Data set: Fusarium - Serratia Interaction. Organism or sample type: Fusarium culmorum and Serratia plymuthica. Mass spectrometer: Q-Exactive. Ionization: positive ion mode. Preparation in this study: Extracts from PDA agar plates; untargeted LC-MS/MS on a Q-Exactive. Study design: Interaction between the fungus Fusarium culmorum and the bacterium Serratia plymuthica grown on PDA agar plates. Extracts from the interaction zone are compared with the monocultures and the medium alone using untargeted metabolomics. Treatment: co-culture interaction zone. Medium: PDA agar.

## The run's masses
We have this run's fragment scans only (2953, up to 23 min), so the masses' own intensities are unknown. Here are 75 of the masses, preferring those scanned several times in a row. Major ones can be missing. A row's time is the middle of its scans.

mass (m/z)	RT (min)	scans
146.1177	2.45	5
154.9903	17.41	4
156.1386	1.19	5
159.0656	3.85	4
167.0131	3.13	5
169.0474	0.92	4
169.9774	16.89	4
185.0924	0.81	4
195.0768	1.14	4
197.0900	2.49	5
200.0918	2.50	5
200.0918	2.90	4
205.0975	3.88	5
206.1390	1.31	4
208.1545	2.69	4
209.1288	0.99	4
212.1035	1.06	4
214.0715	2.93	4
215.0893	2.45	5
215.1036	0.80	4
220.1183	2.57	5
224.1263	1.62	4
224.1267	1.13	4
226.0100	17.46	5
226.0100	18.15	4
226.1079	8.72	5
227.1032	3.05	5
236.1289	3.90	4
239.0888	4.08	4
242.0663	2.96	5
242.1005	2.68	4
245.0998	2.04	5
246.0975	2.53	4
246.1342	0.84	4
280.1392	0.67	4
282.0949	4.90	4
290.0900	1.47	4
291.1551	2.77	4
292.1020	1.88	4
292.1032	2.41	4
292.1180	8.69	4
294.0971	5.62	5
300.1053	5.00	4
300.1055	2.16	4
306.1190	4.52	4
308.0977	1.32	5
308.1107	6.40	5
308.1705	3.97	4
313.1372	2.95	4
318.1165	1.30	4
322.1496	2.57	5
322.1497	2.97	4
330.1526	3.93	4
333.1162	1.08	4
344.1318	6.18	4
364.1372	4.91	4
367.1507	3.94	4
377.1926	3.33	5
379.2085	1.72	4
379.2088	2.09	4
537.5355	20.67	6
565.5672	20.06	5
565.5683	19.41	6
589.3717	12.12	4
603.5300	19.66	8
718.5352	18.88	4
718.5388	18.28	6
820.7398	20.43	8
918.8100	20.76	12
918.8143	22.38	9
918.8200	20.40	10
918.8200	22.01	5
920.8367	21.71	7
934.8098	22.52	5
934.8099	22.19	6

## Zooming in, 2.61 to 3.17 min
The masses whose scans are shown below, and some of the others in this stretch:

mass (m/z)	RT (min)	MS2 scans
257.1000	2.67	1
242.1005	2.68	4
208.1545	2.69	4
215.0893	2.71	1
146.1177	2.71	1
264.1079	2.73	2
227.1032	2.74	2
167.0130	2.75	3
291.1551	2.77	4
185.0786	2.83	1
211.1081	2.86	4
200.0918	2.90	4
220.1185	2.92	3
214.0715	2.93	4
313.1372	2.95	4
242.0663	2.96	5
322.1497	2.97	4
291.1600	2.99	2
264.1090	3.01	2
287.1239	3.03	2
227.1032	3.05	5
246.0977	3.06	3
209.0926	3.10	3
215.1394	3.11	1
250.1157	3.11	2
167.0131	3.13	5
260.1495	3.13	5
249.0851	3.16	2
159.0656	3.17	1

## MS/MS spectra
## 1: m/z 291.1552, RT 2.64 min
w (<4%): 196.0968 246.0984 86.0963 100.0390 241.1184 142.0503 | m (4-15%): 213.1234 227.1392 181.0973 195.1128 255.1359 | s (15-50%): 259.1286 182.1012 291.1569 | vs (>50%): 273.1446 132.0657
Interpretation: C12H23N2O6+; most likely C12H22N2O6 as [M+H]+. No structure assigned. Likely class: Carboxylic acids and derivatives.
Peak assignments:
  132.0657 C5H10NO3+ (C7H13NO3 lost)
  181.0973 C9H13N2O2+
  195.1128 C10H15N2O2+
  213.1234 C10H17N2O3+ (C2H6O3 lost)
  227.1392 C11H19N2O3+ (CH2O2 + H2O lost)
  259.1286 C11H19N2O5+ (CH4O lost)
  273.1446 C12H21N2O5+ (H2O lost)
  291.1569 precursor

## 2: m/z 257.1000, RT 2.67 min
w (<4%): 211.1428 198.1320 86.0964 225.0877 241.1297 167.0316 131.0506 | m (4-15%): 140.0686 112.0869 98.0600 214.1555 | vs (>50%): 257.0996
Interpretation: Fragments with one fitting formula: 112.0869 C5H10N3+, 86.0964 C5H12N+.

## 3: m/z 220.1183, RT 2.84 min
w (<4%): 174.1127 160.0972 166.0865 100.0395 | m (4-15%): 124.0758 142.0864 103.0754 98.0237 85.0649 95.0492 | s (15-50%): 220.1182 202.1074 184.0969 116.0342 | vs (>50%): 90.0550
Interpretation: Level 2: pantothenic acid | C9H17NO5 | [M+H]+ | CC(C)(CO)C(O)C(=O)NCCC(=O)O. Class: Organooxygen compounds.
Peak assignments:
  85.0649 C5H9O+ (C4H9NO4 lost)
  90.0550 C3H8NO2+ (C6H10O3 lost)
  95.0492 C6H7O+
  98.0237 C4H4NO2+
  100.0395 C4H6NO2+ (C5H12O3 lost)
  103.0754 C5H11O2+ (piece *C(O)C(C)(C)CO)
  116.0342 C4H6NO3+ (piece *C(=O)NCCC(=O)O)
  124.0758 C7H10NO+
  142.0864 C7H12NO2+ (C2H6O3 lost)
  160.0972 C7H14NO3+ (piece *CNC(=O)C(O)C(C)(C)CO)
  166.0865 C9H12NO2+ (3 H2O lost)
  174.1127 C8H16NO3+ (CH2O2 lost)
  184.0969 C9H14NO3+ (2 H2O lost)
  202.1074 C9H16NO4+ (H2O lost)
  220.1182 precursor

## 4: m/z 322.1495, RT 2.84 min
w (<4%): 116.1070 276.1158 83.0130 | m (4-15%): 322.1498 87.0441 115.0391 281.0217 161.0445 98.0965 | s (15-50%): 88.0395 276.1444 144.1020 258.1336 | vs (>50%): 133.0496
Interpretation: C13H24NO8+; most likely C13H23NO8 as [M+H]+. No structure assigned. Likely class: Carboxylic acids and derivatives.
Peak assignments:
  87.0441 C4H7O2+
  88.0395 C3H6NO2+
  98.0965 C6H12N+
  115.0391 C5H7O3+
  133.0496 C5H9O4+ (C8H15NO4 lost)
  144.1020 C7H14NO2+ (C6H10O6 lost)
  161.0445 C6H9O5+ (C7H15NO3 lost)
  258.1336 C12H20NO5+ (CH2O2 + H2O lost)
  276.1444 C12H22NO6+ (CH2O2 lost)
  322.1498 precursor

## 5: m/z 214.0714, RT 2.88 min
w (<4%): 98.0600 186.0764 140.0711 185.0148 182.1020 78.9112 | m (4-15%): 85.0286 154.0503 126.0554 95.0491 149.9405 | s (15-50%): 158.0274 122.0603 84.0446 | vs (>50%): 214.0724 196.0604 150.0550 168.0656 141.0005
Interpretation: Ion formula C9H12NO5+; adduct and structure open. Likely class: Carboxylic acids and derivatives.
Peak assignments:
  84.0446 C4H6NO+ (C5H6O4 lost)
  85.0286 C4H5O2+ (C5H7NO3 lost)
  95.0491 C6H7O+ (C3H5NO4 lost)
  98.0600 C5H8NO+ (C4H4O4 lost)
  122.0603 C7H8NO+ (C2H4O4 lost)
  126.0554 C6H8NO2+ (C3H4O3 lost)
  140.0711 C7H10NO2+ (C2H2O3 lost)
  150.0550 C8H8NO2+ (CH2O2 + H2O lost)
  154.0503 C7H8NO3+ (C2H4O2 lost)
  168.0656 C8H10NO3+ (CH2O2 lost)
  186.0764 C8H12NO4+ (CO lost)
  196.0604 C9H10NO4+ (H2O lost)
  214.0724 precursor

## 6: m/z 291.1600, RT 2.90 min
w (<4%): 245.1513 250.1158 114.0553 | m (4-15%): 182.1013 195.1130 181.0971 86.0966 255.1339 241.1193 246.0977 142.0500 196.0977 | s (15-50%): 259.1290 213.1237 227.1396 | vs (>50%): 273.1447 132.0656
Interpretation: Fragments with one fitting formula: 86.0966 C5H12N+.

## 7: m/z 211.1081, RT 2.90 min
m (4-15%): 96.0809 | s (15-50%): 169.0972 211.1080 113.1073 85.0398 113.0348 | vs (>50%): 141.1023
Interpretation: Ion formula C10H15N2O3+; adduct and structure open. Likely class: Carboxylic acids and derivatives.
Chance of each structure for C10H14N2O3 [M+H]+:
  1-acetyl-3-(2-methylpropylidene)piperazine-2,5-dione, CC(=O)N1CC(=O)NC(=CC(C)C)C1=O 11%
  other 89%
Peak assignments:
  85.0398 C3H5N2O+ (C7H10O2 lost)
  96.0809 C6H10N+ (C4H5NO3 lost)
  113.0348 C4H5N2O2+ (C6H10O lost)
  113.1073 C6H13N2+ (C4H2O3 lost)
  141.1023 C7H13N2O+ (C3H2O2 lost)
  169.0972 C8H13N2O2+ (C2H2O lost)
  211.1080 precursor

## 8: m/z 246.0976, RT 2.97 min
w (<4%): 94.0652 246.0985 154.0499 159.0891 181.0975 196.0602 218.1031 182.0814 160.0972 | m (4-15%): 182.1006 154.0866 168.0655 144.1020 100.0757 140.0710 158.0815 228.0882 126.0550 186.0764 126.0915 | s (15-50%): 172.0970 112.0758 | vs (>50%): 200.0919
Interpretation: Ion formula C10H16NO6+; adduct and structure open. Likely class: Carboxylic acids and derivatives.
Peak assignments:
  100.0757 C5H10NO+ (C5H6O5 lost)
  112.0758 C6H10NO+ (C4H6O5 lost)
  126.0550 C6H8NO2+ (C4H8O4 lost)
  126.0915 C7H12NO+ (C3H4O5 lost)
  140.0710 C7H10NO2+ (C3H6O4 lost)
  144.1020 C7H14NO2+ (C3H2O4 lost)
  154.0866 C8H12NO2+ (C2H4O4 lost)
  158.0815 C7H12NO3+ (C3H4O3 lost)
  168.0655 C8H10NO3+ (C2H6O3 lost)
  172.0970 C8H14NO3+ (C2H2O3 lost)
  186.0764 C8H12NO4+ (C2H4O2 lost)
  200.0919 C9H14NO4+ (CH2O2 lost)
  228.0882 C10H14NO5+ (H2O lost)
  246.0985 precursor

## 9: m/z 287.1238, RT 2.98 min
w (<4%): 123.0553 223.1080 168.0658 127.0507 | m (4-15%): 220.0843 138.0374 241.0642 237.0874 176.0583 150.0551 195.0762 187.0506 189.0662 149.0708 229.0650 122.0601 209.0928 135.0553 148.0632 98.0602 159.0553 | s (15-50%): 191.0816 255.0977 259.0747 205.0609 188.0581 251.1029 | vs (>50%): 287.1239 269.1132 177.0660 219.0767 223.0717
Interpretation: C12H19N2O6+; most likely C12H18N2O6 as [M+H]+. No structure assigned.
Peak assignments:
  98.0602 C5H8NO+ (C7H11NO5 lost)
  122.0601 C7H8NO+ (C5H11NO5 lost)
  123.0553 C6H7N2O+ (C6H12O5 lost)
  135.0553 C7H7N2O+ (C5H12O5 lost)
  149.0708 C8H9N2O+ (C4H10O5 lost)
  150.0551 C8H8NO2+ (C4H11NO4 lost)
  159.0553 C9H7N2O+
  176.0583 C9H8N2O2+•
  177.0660 C9H9N2O2+
  187.0506 C10H7N2O2+
  188.0581 C10H8N2O2+•
  189.0662 C10H9N2O2+
  191.0816 C10H11N2O2+
  195.0762 C9H11N2O3+ (C3H8O3 lost)
  205.0609 C10H9N2O3+
  209.0928 C10H13N2O3+ (C2H6O3 lost)
  219.0767 C11H11N2O3+
  220.0843 C11H12N2O3+•
  223.0717 C10H11N2O4+
  237.0874 C11H13N2O4+
  251.1029 C12H15N2O4+ (2 H2O lost)
  255.0977 C11H15N2O5+ (CH4O lost)
  269.1132 C12H17N2O5+ (H2O lost)
  287.1239 precursor

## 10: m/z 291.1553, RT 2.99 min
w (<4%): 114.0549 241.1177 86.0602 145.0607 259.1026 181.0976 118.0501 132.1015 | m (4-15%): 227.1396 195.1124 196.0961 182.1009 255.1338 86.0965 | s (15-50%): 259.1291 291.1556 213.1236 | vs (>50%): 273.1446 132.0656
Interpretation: C12H23N2O6+; most likely C12H22N2O6 as [M+H]+. No structure assigned. Likely class: Carboxylic acids and derivatives.
Peak assignments:
  86.0965 C5H12N+
  132.0656 C5H10NO3+ (C7H13NO3 lost)
  195.1124 C10H15N2O2+
  196.0961 C10H14NO3+
  213.1236 C10H17N2O3+ (C2H6O3 lost)
  227.1396 C11H19N2O3+ (CH2O2 + H2O lost)
  255.1338 C12H19N2O4+ (2 H2O lost)
  259.1291 C11H19N2O5+ (CH4O lost)
  273.1446 C12H21N2O5+ (H2O lost)
  291.1556 precursor

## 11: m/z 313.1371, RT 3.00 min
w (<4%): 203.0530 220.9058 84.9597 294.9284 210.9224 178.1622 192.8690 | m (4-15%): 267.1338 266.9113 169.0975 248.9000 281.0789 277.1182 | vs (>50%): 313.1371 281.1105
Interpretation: C12H22N2NaO6+; most likely C12H22N2O6 as [M+Na]+. No structure assigned. Likely class: Carboxylic acids and derivatives. This ion alone may not settle the call.
Peak assignments:
  169.0975 C8H13N2O2+ (C4H9NaO4 lost)
  203.0530 C6H12NaO6+ (C6H10N2 lost)
  281.1105 C11H18N2NaO5+ (CH4O lost)
  313.1371 precursor

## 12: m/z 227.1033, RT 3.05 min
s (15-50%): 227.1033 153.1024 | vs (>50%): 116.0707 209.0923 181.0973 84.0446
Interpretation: C10H15N2O4+; most likely C10H14N2O4 as [M+H]+. No structure assigned. Likely class: Carboxylic acids and derivatives.
Chance of each structure for C10H14N2O4 [M+H]+:
  PyroGlu-Pro, O=C1CCC(C(=O)N2CCCC2C(=O)O)N1 45%
  CC1=NC(C(=O)N2CCCC2C(=O)O)CO1 5%
  Cyclo(Pro-Glu), O=C(O)CCC1NC(=O)C2CCCN2C1=O 3%
  other 47%
Peak assignments:
  84.0446 C4H6NO+ (C6H9NO3 lost)
  116.0707 C5H10NO2+ (C5H5NO2 lost)
  153.1024 C8H13N2O+ (C2H2O3 lost)
  181.0973 C9H13N2O2+ (CH2O2 lost)
  209.0923 C10H13N2O3+ (H2O lost)
  227.1033 precursor

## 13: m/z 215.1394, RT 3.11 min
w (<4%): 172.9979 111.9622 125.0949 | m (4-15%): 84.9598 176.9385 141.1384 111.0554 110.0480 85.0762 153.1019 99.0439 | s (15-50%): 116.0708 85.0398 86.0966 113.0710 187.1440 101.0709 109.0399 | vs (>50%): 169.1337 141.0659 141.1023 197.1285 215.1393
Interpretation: Ion formula C10H19N2O3+; adduct and structure open.
Peak assignments:
  85.0398 C3H5N2O+ (C7H14O2 lost)
  85.0762 C4H9N2+ (C6H10O3 lost)
  86.0966 C5H12N+ (C5H7NO3 lost)
  99.0439 C5H7O2+ (C5H12N2O lost)
  101.0709 C4H9N2O+ (C6H10O2 lost)
  109.0399 C5H5N2O+
  111.0554 C5H7N2O+ (C5H12O2 lost)
  113.0710 C5H9N2O+ (C5H10O2 lost)
  116.0708 C5H10NO2+ (C5H9NO lost)
  141.0659 C6H9N2O2+ (C4H10O lost)
  141.1023 C7H13N2O+ (C3H6O2 lost)
  141.1384 C8H17N2+ (C2H2O3 lost)
  153.1019 C8H13N2O+ (C2H6O2 lost)
  169.1337 C9H17N2O+ (CH2O2 lost)
  187.1440 C9H19N2O2+ (CO lost)
  197.1285 C10H17N2O2+ (H2O lost)
  215.1393 precursor

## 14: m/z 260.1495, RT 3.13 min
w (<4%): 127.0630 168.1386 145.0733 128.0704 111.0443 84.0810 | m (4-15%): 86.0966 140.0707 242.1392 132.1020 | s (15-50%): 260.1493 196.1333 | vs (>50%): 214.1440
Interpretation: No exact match. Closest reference: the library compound, CC(C)CC(NCCCCCC(=O)O)C(=O)O ([M+H]+ 246.1700), shifted by +13.9793 (+O -H2). Likely C12H21NO5, observed as [M+H]+. Most simply CH2 oxidized to a carbonyl, position undetermined. Treat the relationship as a lead only.
Peak assignments:
  86.0966 C5H12N+ (C7H10O5 lost)
  111.0443 C6H7O2+ (C6H15NO3 lost)
  128.0704 C6H10NO2+ (C6H12O3 lost)
  132.1020 C6H14NO2+ (C6H8O3 lost)
  140.0707 C7H10NO2+ (C5H12O3 lost)
  168.1386 C10H18NO+ (C2H4O4 lost)
  196.1333 C11H18NO2+ (CH2O2 + H2O lost)
  214.1440 C11H20NO3+ (CH2O2 lost)
  260.1493 precursor

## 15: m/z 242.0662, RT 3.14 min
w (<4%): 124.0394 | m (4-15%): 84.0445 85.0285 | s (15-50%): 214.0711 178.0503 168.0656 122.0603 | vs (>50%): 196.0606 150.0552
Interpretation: Ion formula C10H12NO6+; adduct and structure open. Likely class: Carboxylic acids and derivatives.
Chance of each structure:
  O=C(O)CCC(C(=O)O)N1C(=O)CCC1C(=O)O as [M+H-H2O]+ (in silico) 16%
  2-(4-carboxy-2-oxopyrrolidin-1-yl)pentanedioic acid, O=C(O)CCC(C(=O)O)N1CC(C(=O)O)CC1=O as [M+H-H2O]+ 5%
  2-(3-methyl-2,5-dioxopyrrol-1-yl)pentanedioic acid, CC1=CC(=O)N(C(CCC(=O)O)C(=O)O)C1=O as [M+H]+ 4%
  other 75%
Peak assignments:
  84.0445 C4H6NO+ (C6H6O5 lost)
  85.0285 C4H5O2+ (C6H7NO4 lost)
  122.0603 C7H8NO+ (C3H4O5 lost)
  150.0552 C8H8NO2+ (C2H4O4 lost)
  168.0656 C8H10NO3+ (C2H2O3 lost)
  178.0503 C9H8NO3+ (CH2O2 + H2O lost)
  196.0606 C9H10NO4+ (CH2O2 lost)
  214.0711 C9H12NO5+ (CO lost)

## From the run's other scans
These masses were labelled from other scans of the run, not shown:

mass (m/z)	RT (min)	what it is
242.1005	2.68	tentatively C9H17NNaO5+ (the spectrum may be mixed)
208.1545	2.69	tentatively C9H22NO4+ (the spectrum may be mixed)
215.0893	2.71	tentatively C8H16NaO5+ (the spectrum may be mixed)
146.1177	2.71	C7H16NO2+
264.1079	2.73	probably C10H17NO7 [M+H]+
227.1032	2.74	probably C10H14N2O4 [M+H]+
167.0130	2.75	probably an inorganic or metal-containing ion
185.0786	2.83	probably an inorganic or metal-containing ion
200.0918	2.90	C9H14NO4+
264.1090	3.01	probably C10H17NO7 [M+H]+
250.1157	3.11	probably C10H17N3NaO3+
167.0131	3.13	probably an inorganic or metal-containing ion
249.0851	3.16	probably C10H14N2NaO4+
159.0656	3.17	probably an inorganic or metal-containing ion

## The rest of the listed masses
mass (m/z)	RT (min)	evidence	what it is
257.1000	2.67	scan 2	no label
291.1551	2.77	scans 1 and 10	probably C12H22N2O6 [M+H]+
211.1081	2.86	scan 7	C10H15N2O3+
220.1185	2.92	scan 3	putatively pantothenic acid, C9H17NO5 [M+H]+
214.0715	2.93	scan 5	C9H12NO5+
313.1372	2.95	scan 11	probably C12H22N2O6 [M+Na]+
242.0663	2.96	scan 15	C10H12NO6+
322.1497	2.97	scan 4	probably C13H23NO8 [M+H]+
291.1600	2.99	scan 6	no label
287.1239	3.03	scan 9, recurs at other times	probably C12H18N2O6 [M+H]+ (perhaps background, or a peak's tail)
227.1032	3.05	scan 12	probably C10H14N2O4 [M+H]+
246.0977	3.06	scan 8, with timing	probably [M+H-H2O]+ of the molecule that gives 264.1090 (C10H17NO7)
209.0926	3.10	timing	probably [M+H-H2O]+ of the molecule that gives 227.1032 (C10H14N2O4)
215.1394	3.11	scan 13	C10H19N2O3+
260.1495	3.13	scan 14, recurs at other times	probably C12H21NO5 [M+H]+ (perhaps background, or a peak's tail)

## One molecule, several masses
- At 3.01 min, 2 masses probably come from one molecule, C10H17NO7: 264.1090 [M+H]+ and 246.0977 [M+H-H2O]+.
- At 3.05 min, 2 masses probably come from one molecule, C10H14N2O4: 227.1032 [M+H]+ and 209.0926 [M+H-H2O]+.